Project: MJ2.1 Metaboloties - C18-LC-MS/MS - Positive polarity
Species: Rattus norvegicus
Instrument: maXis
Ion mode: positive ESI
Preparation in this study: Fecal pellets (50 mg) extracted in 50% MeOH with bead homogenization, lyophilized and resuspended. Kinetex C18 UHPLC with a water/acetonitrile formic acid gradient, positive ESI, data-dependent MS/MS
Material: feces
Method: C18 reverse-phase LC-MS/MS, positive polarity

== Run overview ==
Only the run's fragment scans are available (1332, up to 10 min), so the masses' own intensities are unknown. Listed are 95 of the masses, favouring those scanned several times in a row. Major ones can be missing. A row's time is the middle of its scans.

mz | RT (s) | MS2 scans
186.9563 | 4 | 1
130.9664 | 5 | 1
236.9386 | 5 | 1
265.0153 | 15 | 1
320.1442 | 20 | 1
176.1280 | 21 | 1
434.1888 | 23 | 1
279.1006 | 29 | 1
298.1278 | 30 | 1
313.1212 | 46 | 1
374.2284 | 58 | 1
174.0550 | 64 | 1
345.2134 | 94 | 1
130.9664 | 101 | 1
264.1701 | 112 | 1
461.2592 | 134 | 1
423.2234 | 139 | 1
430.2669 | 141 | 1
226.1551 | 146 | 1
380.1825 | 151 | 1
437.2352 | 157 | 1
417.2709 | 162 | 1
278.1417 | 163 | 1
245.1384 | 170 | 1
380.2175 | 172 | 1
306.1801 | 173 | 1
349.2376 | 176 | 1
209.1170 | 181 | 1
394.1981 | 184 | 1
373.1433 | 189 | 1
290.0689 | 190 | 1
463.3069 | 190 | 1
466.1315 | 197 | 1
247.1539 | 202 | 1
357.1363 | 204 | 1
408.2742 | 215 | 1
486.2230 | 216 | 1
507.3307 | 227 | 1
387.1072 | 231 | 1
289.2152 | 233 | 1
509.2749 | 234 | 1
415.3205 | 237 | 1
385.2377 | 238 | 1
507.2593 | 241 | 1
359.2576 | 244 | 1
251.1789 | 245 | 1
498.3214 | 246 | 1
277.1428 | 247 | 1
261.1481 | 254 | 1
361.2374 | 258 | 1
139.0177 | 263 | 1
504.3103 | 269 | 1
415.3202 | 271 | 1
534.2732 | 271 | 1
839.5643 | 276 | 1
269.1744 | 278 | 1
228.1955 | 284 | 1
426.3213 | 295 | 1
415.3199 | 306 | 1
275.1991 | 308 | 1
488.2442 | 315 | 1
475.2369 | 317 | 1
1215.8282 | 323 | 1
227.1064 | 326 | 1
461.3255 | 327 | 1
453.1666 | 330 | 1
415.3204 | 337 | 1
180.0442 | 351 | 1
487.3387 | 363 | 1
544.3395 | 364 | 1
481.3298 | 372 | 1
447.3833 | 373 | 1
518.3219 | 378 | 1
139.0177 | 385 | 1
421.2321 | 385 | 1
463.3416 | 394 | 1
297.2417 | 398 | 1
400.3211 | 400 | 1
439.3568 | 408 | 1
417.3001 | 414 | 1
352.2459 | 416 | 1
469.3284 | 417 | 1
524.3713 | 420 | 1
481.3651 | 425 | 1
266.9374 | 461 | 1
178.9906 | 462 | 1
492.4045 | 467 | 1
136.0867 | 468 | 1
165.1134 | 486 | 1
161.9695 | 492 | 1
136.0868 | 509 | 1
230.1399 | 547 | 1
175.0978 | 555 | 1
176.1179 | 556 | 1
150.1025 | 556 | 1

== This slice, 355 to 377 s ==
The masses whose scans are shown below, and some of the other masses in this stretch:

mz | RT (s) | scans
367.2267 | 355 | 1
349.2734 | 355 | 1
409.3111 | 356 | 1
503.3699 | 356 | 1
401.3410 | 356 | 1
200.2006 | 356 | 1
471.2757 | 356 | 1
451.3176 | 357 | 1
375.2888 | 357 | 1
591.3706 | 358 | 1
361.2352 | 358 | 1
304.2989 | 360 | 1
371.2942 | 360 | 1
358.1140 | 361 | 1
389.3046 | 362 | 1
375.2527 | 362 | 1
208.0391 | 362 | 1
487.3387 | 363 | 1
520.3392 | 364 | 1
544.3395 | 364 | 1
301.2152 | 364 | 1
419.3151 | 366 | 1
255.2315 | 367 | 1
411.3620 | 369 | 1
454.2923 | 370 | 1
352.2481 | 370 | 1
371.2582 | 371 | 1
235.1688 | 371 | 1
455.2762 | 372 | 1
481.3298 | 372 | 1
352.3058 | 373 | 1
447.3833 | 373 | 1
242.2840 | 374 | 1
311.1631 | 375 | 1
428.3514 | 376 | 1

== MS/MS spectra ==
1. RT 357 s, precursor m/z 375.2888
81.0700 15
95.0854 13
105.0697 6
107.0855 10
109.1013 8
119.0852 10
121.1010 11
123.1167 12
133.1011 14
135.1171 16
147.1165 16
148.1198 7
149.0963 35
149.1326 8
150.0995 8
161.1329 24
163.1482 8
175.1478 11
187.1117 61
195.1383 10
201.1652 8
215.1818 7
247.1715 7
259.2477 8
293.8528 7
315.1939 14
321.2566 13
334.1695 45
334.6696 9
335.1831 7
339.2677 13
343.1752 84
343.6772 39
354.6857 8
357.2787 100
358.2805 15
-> Composition C24H39O3+; not identified further.
Fragment ions:
- 81.0700: C6H9+
- 95.0854: C7H11+
- 105.0697: C8H9+
- 107.0855: C8H11+
- 109.1013: C8H13+
- 119.0852: C9H11+
- 121.1010: C9H13+
- 123.1167: C9H15+
- 133.1011: C10H13+
- 135.1171: C10H15+
- 147.1165: C11H15+
- 149.0963: C10H13O+
- 149.1326: C11H17+
- 161.1329: C12H17+
- 163.1482: C12H19+
- 175.1478: C13H19+
- 187.1117: C13H15O+
- 195.1383: C12H19O2+
- 321.2566: C24H33+ loss of 3 H2O
- 339.2677: C24H35O+ loss of 2 H2O
- 357.2787: C24H37O2+ loss of H2O

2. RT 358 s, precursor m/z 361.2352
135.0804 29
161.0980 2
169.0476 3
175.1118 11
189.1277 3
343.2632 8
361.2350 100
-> Tentative composition C22H33O4+. This scan alone may not settle the call.
Fragment ions:
- 135.0804: C9H11O+
- 175.1118: C12H15O+
- 189.1277: C13H17O+
- 361.2350: C22H33O4+ precursor

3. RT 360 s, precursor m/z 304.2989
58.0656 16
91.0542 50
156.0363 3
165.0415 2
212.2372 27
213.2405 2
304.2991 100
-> [M]+ of C21H38N: Benzododecinium, CCCCCCCCCCCC[N+](C)(C)Cc1ccccc1, or an isomer much like it.
Fragment ions:
- 58.0656: C3H8N+
- 91.0542: C7H7+
- 212.2372: C14H30N+ loss of C7H8
- 304.2991: C21H38N+ precursor

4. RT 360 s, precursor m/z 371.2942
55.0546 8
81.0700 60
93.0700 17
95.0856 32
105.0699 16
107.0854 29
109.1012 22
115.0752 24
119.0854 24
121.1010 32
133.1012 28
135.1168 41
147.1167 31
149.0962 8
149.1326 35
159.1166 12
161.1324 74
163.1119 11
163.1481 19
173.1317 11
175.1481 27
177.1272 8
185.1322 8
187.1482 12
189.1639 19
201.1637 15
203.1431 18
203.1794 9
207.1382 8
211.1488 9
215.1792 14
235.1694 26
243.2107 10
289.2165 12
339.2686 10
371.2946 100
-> Composition C25H39O2+; not identified further. Likely class: Steroids and steroid derivatives.
Fragment ions:
- 55.0546: C4H7+
- 81.0700: C6H9+
- 93.0700: C7H9+
- 95.0856: C7H11+
- 105.0699: C8H9+
- 107.0854: C8H11+
- 109.1012: C8H13+
- 115.0752: C6H11O2+
- 119.0854: C9H11+
- 121.1010: C9H13+
- 133.1012: C10H13+
- 135.1168: C10H15+
- 147.1167: C11H15+
- 149.0962: C10H13O+
- 149.1326: C11H17+
- 159.1166: C12H15+
- 161.1324: C12H17+
- 163.1119: C11H15O+
- 163.1481: C12H19+
- 173.1317: C13H17+
- 175.1481: C13H19+
- 177.1272: C12H17O+
- 185.1322: C14H17+
- 187.1482: C14H19+
- 189.1639: C14H21+
- 201.1637: C15H21+
- 203.1431: C14H19O+
- 203.1794: C15H23+
- 207.1382: C13H19O2+
- 211.1488: C16H19+
- 215.1792: C16H23+
- 235.1694: C15H23O2+
- 243.2107: C18H27+
- 289.2165: C19H29O2+ loss of C6H10
- 339.2686: C24H35O+ loss of CH4O
- 371.2946: C25H39O2+ precursor

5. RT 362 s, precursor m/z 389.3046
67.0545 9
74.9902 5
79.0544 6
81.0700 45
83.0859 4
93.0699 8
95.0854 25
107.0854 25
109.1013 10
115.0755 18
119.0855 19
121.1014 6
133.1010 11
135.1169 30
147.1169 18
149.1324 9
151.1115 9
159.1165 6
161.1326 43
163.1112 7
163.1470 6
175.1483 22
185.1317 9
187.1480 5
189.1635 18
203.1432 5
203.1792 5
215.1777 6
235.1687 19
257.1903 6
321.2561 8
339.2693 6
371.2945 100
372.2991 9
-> Composition C25H41O3+; not identified further. Likely class: Steroids and steroid derivatives.
Fragment ions:
- 67.0545: C5H7+
- 79.0544: C6H7+
- 81.0700: C6H9+
- 83.0859: C6H11+
- 93.0699: C7H9+
- 95.0854: C7H11+
- 107.0854: C8H11+
- 109.1013: C8H13+
- 115.0755: C6H11O2+
- 119.0855: C9H11+
- 121.1014: C9H13+
- 133.1010: C10H13+
- 135.1169: C10H15+
- 147.1169: C11H15+
- 149.1324: C11H17+
- 151.1115: C10H15O+
- 159.1165: C12H15+
- 161.1326: C12H17+
- 163.1112: C11H15O+
- 175.1483: C13H19+
- 185.1317: C14H17+
- 187.1480: C14H19+
- 189.1635: C14H21+
- 203.1432: C14H19O+
- 203.1792: C15H23+
- 235.1687: C15H23O2+
- 257.1903: C18H25O+
- 321.2561: C24H33+
- 339.2693: C24H35O+
- 371.2945: C25H39O2+ loss of H2O

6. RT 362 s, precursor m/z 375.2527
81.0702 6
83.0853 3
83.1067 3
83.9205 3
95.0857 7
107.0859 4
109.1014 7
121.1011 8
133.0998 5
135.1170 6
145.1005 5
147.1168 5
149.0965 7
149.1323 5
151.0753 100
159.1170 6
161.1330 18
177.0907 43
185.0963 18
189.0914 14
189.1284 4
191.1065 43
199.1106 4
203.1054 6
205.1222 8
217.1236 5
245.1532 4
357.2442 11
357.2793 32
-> Composition C23H35O4+; not identified further.
Fragment ions:
- 81.0702: C6H9+
- 95.0857: C7H11+
- 109.1014: C8H13+
- 121.1011: C9H13+
- 135.1170: C10H15+
- 145.1005: C11H13+
- 147.1168: C11H15+
- 149.0965: C10H13O+
- 149.1323: C11H17+
- 151.0753: C9H11O2+
- 159.1170: C12H15+
- 161.1330: C12H17+
- 177.0907: C11H13O2+
- 185.0963: C13H13O+
- 189.0914: C12H13O2+
- 191.1065: C12H15O2+
- 205.1222: C13H17O2+
- 245.1532: C16H21O2+
- 357.2442: C23H33O3+ loss of H2O

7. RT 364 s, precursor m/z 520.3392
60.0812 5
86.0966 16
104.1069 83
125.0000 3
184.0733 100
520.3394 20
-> Level 3: LPC 18:2 | C26H50NO7P | [M+H]+.
Fragment ions:
- 60.0812: C3H10N+
- 86.0966: C5H12N+
- 104.1069: C5H14NO+
- 184.0733: C5H15NO4P+
- 520.3394: C26H51NO7P+ precursor

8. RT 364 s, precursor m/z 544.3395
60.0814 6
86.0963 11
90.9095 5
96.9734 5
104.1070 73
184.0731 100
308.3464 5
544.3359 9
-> lysophosphatidylcholine; LPC 20:4; C28H50NO7P; [M+H]+.
Fragment ions:
- 60.0814: C3H10N+
- 86.0963: C5H12N+
- 104.1070: C5H14NO+
- 184.0731: C5H15NO4P+
- 544.3359: C28H51NO7P+ precursor

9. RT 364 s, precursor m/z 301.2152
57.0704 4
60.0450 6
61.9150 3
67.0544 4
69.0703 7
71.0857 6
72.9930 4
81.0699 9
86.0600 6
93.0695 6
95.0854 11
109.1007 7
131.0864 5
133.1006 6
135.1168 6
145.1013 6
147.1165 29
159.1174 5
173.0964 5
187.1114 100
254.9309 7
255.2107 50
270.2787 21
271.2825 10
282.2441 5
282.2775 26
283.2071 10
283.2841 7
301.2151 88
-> Composition C20H29O2+; not identified further.
Fragment ions:
- 57.0704: C4H9+
- 69.0703: C5H9+
- 71.0857: C5H11+
- 81.0699: C6H9+
- 93.0695: C7H9+
- 95.0854: C7H11+
- 109.1007: C8H13+
- 131.0864: C10H11+
- 133.1006: C10H13+
- 135.1168: C10H15+
- 145.1013: C11H13+
- 147.1165: C11H15+
- 159.1174: C12H15+
- 173.0964: C12H13O+
- 187.1114: C13H15O+
- 255.2107: C19H27+ loss of CH2O2
- 283.2071: C20H27O+ loss of H2O
- 301.2151: C20H29O2+ precursor

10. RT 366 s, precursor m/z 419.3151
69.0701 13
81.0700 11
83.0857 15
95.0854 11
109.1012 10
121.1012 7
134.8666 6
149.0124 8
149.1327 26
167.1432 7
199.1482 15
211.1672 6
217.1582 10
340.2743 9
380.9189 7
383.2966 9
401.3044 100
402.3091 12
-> Composition C26H43O4+; not identified further.
Fragment ions:
- 69.0701: C5H9+
- 81.0700: C6H9+
- 83.0857: C6H11+
- 95.0854: C7H11+
- 109.1012: C8H13+
- 121.1012: C9H13+
- 149.1327: C11H17+
- 167.1432: C11H19O+
- 199.1482: C15H19+
- 217.1582: C15H21O+
- 383.2966: C26H39O2+ loss of 2 H2O
- 401.3044: C26H41O3+ loss of H2O

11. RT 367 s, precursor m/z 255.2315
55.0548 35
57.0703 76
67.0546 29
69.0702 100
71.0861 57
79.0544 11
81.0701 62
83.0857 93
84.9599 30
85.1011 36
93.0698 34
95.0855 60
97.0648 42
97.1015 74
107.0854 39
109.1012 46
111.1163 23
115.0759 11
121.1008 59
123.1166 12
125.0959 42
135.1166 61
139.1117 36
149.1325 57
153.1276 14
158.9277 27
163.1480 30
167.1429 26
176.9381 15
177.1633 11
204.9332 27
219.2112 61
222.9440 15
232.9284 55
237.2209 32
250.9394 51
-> Composition C16H31O2+; not identified further.
Fragment ions:
- 55.0548: C4H7+
- 57.0703: C4H9+
- 67.0546: C5H7+
- 69.0702: C5H9+
- 71.0861: C5H11+
- 79.0544: C6H7+
- 81.0701: C6H9+
- 83.0857: C6H11+
- 85.1011: C6H13+
- 93.0698: C7H9+
- 95.0855: C7H11+
- 97.0648: C6H9O+
- 97.1015: C7H13+
- 107.0854: C8H11+
- 109.1012: C8H13+
- 111.1163: C8H15+
- 115.0759: C6H11O2+
- 121.1008: C9H13+
- 123.1166: C9H15+
- 125.0959: C8H13O+
- 135.1166: C10H15+
- 139.1117: C9H15O+
- 153.1276: C10H17O+
- 167.1429: C11H19O+ loss of C5H12O
- 177.1633: C13H21+
- 219.2112: C16H27+ loss of 2 H2O
- 237.2209: C16H29O+ loss of H2O

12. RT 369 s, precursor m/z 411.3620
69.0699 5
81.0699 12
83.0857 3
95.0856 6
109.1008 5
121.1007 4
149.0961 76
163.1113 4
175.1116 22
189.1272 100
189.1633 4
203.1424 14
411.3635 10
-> Composition C29H47O+; not identified further. Likely class: Prenol lipids.
Fragment ions:
- 69.0699: C5H9+
- 81.0699: C6H9+
- 95.0856: C7H11+
- 109.1008: C8H13+
- 149.0961: C10H13O+
- 175.1116: C12H15O+
- 189.1272: C13H17O+
- 203.1424: C14H19O+
- 411.3635: C29H47O+ precursor

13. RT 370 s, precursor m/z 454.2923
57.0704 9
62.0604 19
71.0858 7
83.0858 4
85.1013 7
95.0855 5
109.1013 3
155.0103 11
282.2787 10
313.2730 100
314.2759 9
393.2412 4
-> Lipid: LPE 16:0 (C21H44NO7P, [M+H]+). Branching and the place of the chain on the backbone are not determined.
Fragment ions:
- 57.0704: C4H9+
- 62.0604: C2H8NO+
- 71.0858: C5H11+
- 85.1013: C6H13+
- 95.0855: C7H11+
- 155.0103: C3H8O5P+
- 282.2787: C18H36NO+
- 313.2730: C19H37O3+

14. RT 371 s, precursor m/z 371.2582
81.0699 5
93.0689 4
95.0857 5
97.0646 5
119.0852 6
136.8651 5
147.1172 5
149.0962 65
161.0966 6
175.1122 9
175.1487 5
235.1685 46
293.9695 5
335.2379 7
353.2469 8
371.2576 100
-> Composition C24H35O3+; not identified further.
Fragment ions:
- 81.0699: C6H9+
- 95.0857: C7H11+
- 97.0646: C6H9O+
- 119.0852: C9H11+
- 147.1172: C11H15+
- 149.0962: C10H13O+
- 161.0966: C11H13O+
- 175.1122: C12H15O+
- 175.1487: C13H19+
- 235.1685: C15H23O2+
- 335.2379: C24H31O+ loss of 2 H2O
- 353.2469: C24H33O2+ loss of H2O
- 371.2576: C24H35O3+ precursor

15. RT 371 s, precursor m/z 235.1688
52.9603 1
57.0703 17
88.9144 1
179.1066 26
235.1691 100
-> C15H23O2+; most likely C15H22O2 as [M+H]+. No structure assigned.
Fragment ions:
- 57.0703: C4H9+
- 179.1066: C11H15O2+ loss of C4H8
- 235.1691: C15H23O2+ precursor
Chance of each structure for C15H22O2 [M+H]+:
- 3,5-Ditert-butyl-4-hydroxybenzaldehyde, CC(C)(C)c1cc(C=O)cc(C(C)(C)C)c1O (0.41)
- 3,5-Di-tert-butylsalicylaldehyde, CC(C)(C)c1cc(C=O)c(O)c(C(C)(C)C)c1 (0.06)
- something else (0.53)

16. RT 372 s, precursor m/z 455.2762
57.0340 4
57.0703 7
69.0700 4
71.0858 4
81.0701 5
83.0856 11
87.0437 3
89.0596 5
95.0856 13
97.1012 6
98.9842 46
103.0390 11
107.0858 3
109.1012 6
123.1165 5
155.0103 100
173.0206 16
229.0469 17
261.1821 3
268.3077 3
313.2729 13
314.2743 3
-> C21H44O8P+; most likely C21H43O8P as [M+H]+. No structure assigned. Likely class: Glycerophospholipids.
Fragment ions:
- 57.0703: C4H9+
- 69.0700: C5H9+
- 81.0701: C6H9+
- 83.0856: C6H11+
- 89.0596: C4H9O2+
- 95.0856: C7H11+
- 97.1012: C7H13+
- 98.9842: H4O4P+
- 103.0390: C4H7O3+
- 109.1012: C8H13+
- 123.1165: C9H15+
- 155.0103: C3H8O5P+
- 173.0206: C3H10O6P+
- 229.0469: C6H14O7P+
- 313.2729: C19H37O3+

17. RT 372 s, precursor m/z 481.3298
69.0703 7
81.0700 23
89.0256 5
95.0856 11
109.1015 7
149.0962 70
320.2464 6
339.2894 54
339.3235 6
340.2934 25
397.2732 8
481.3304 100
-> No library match. No confident formula. Low-mass fragments fit 149.0962 C10H13O+, 109.1015 C8H13+, 95.0856 C7H11+, 81.0700 C6H9+, 69.0703 C5H9+.

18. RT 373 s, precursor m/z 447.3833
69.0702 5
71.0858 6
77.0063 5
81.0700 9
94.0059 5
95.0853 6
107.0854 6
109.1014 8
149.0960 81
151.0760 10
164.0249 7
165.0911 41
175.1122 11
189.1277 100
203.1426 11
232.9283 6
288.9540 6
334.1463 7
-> C29H51O3+; most likely C29H50O3 as [M+H]+. No structure assigned. Likely class: Prenol lipids.
Fragment ions:
- 69.0702: C5H9+
- 71.0858: C5H11+
- 81.0700: C6H9+
- 95.0853: C7H11+
- 107.0854: C8H11+
- 109.1014: C8H13+
- 149.0960: C10H13O+
- 151.0760: C9H11O2+
- 165.0911: C10H13O2+
- 175.1122: C12H15O+
- 189.1277: C13H17O+
- 203.1426: C14H19O+
Chance of each structure for C29H50O3 [M+H]+:
- 13-hydroxy-alpha-tocopherol, Cc1c(C)c2c(c(C)c1O)CCC(C)(CCCC(C)CCCC(C)CCCC(C)CO)O2 (0.07)
- Cc1c(C)c2c(c(C)c1O)CCC(C)(CCCC(C)CCCC(C)CCCC(C)(C)O)O2 (0.05)
- Tocopherylquinone, CC1=C(C)C(=O)C(CCC(C)(O)CCCC(C)CCCC(C)CCCC(C)C)=C(C)C1=O (0.03)
- something else (0.85)

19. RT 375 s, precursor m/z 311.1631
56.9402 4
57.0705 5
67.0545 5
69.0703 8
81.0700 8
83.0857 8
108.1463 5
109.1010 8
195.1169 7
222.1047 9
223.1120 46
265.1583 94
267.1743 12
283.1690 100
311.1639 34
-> Composition C20H23O3+; not identified further.
Fragment ions:
- 57.0705: C4H9+
- 67.0545: C5H7+
- 69.0703: C5H9+
- 81.0700: C6H9+
- 83.0857: C6H11+
- 109.1010: C8H13+
- 195.1169: C15H15+
- 223.1120: C16H15O+ loss of C4H8O2
- 265.1583: C19H21O+ loss of CH2O2
- 267.1743: C19H23O+ loss of CO2
- 283.1690: C19H23O2+ loss of CO
- 311.1639: C20H23O3+ precursor

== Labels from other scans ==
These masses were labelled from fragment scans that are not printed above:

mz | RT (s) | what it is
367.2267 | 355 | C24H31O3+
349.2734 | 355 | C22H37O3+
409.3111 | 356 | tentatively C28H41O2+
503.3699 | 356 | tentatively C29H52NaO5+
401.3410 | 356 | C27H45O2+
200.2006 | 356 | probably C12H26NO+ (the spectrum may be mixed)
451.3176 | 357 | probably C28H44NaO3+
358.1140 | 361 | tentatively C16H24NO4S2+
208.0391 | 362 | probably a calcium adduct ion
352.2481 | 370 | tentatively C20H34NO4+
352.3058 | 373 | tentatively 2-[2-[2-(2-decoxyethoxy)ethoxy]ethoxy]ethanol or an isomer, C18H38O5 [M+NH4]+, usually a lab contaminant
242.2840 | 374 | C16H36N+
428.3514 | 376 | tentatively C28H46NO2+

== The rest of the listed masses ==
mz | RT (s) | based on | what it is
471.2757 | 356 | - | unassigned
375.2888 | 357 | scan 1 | C24H39O3+
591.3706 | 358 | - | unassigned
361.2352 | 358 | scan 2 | tentatively C22H33O4+
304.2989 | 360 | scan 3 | Benzododecinium or an isomer, C21H38N [M]+, usually a lab contaminant
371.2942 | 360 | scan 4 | C25H39O2+
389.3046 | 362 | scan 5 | C25H41O3+
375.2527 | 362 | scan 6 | C23H35O4+
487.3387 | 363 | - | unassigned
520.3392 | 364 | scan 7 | LPC 18:2, C26H50NO7P [M+H]+
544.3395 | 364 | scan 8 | LPC 20:4, C28H50NO7P [M+H]+
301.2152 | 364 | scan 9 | C20H29O2+
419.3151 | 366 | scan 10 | C26H43O4+
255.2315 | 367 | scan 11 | C16H31O2+
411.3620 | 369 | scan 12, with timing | probably [M+H-2H2O]+ of the molecule that gives 447.3833 (C29H50O3)
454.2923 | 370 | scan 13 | LPE 16:0, C21H44NO7P [M+H]+
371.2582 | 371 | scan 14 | C24H35O3+
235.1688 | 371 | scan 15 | probably C15H22O2 [M+H]+
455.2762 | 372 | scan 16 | probably C21H43O8P [M+H]+
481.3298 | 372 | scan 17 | unassigned
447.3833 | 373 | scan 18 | probably C29H50O3 [M+H]+
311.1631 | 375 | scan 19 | C20H23O3+

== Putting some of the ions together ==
- At 373 s, 2 masses probably come from one molecule, C29H50O3: 447.3833 [M+H]+ and 411.3620 [M+H-2H2O]+.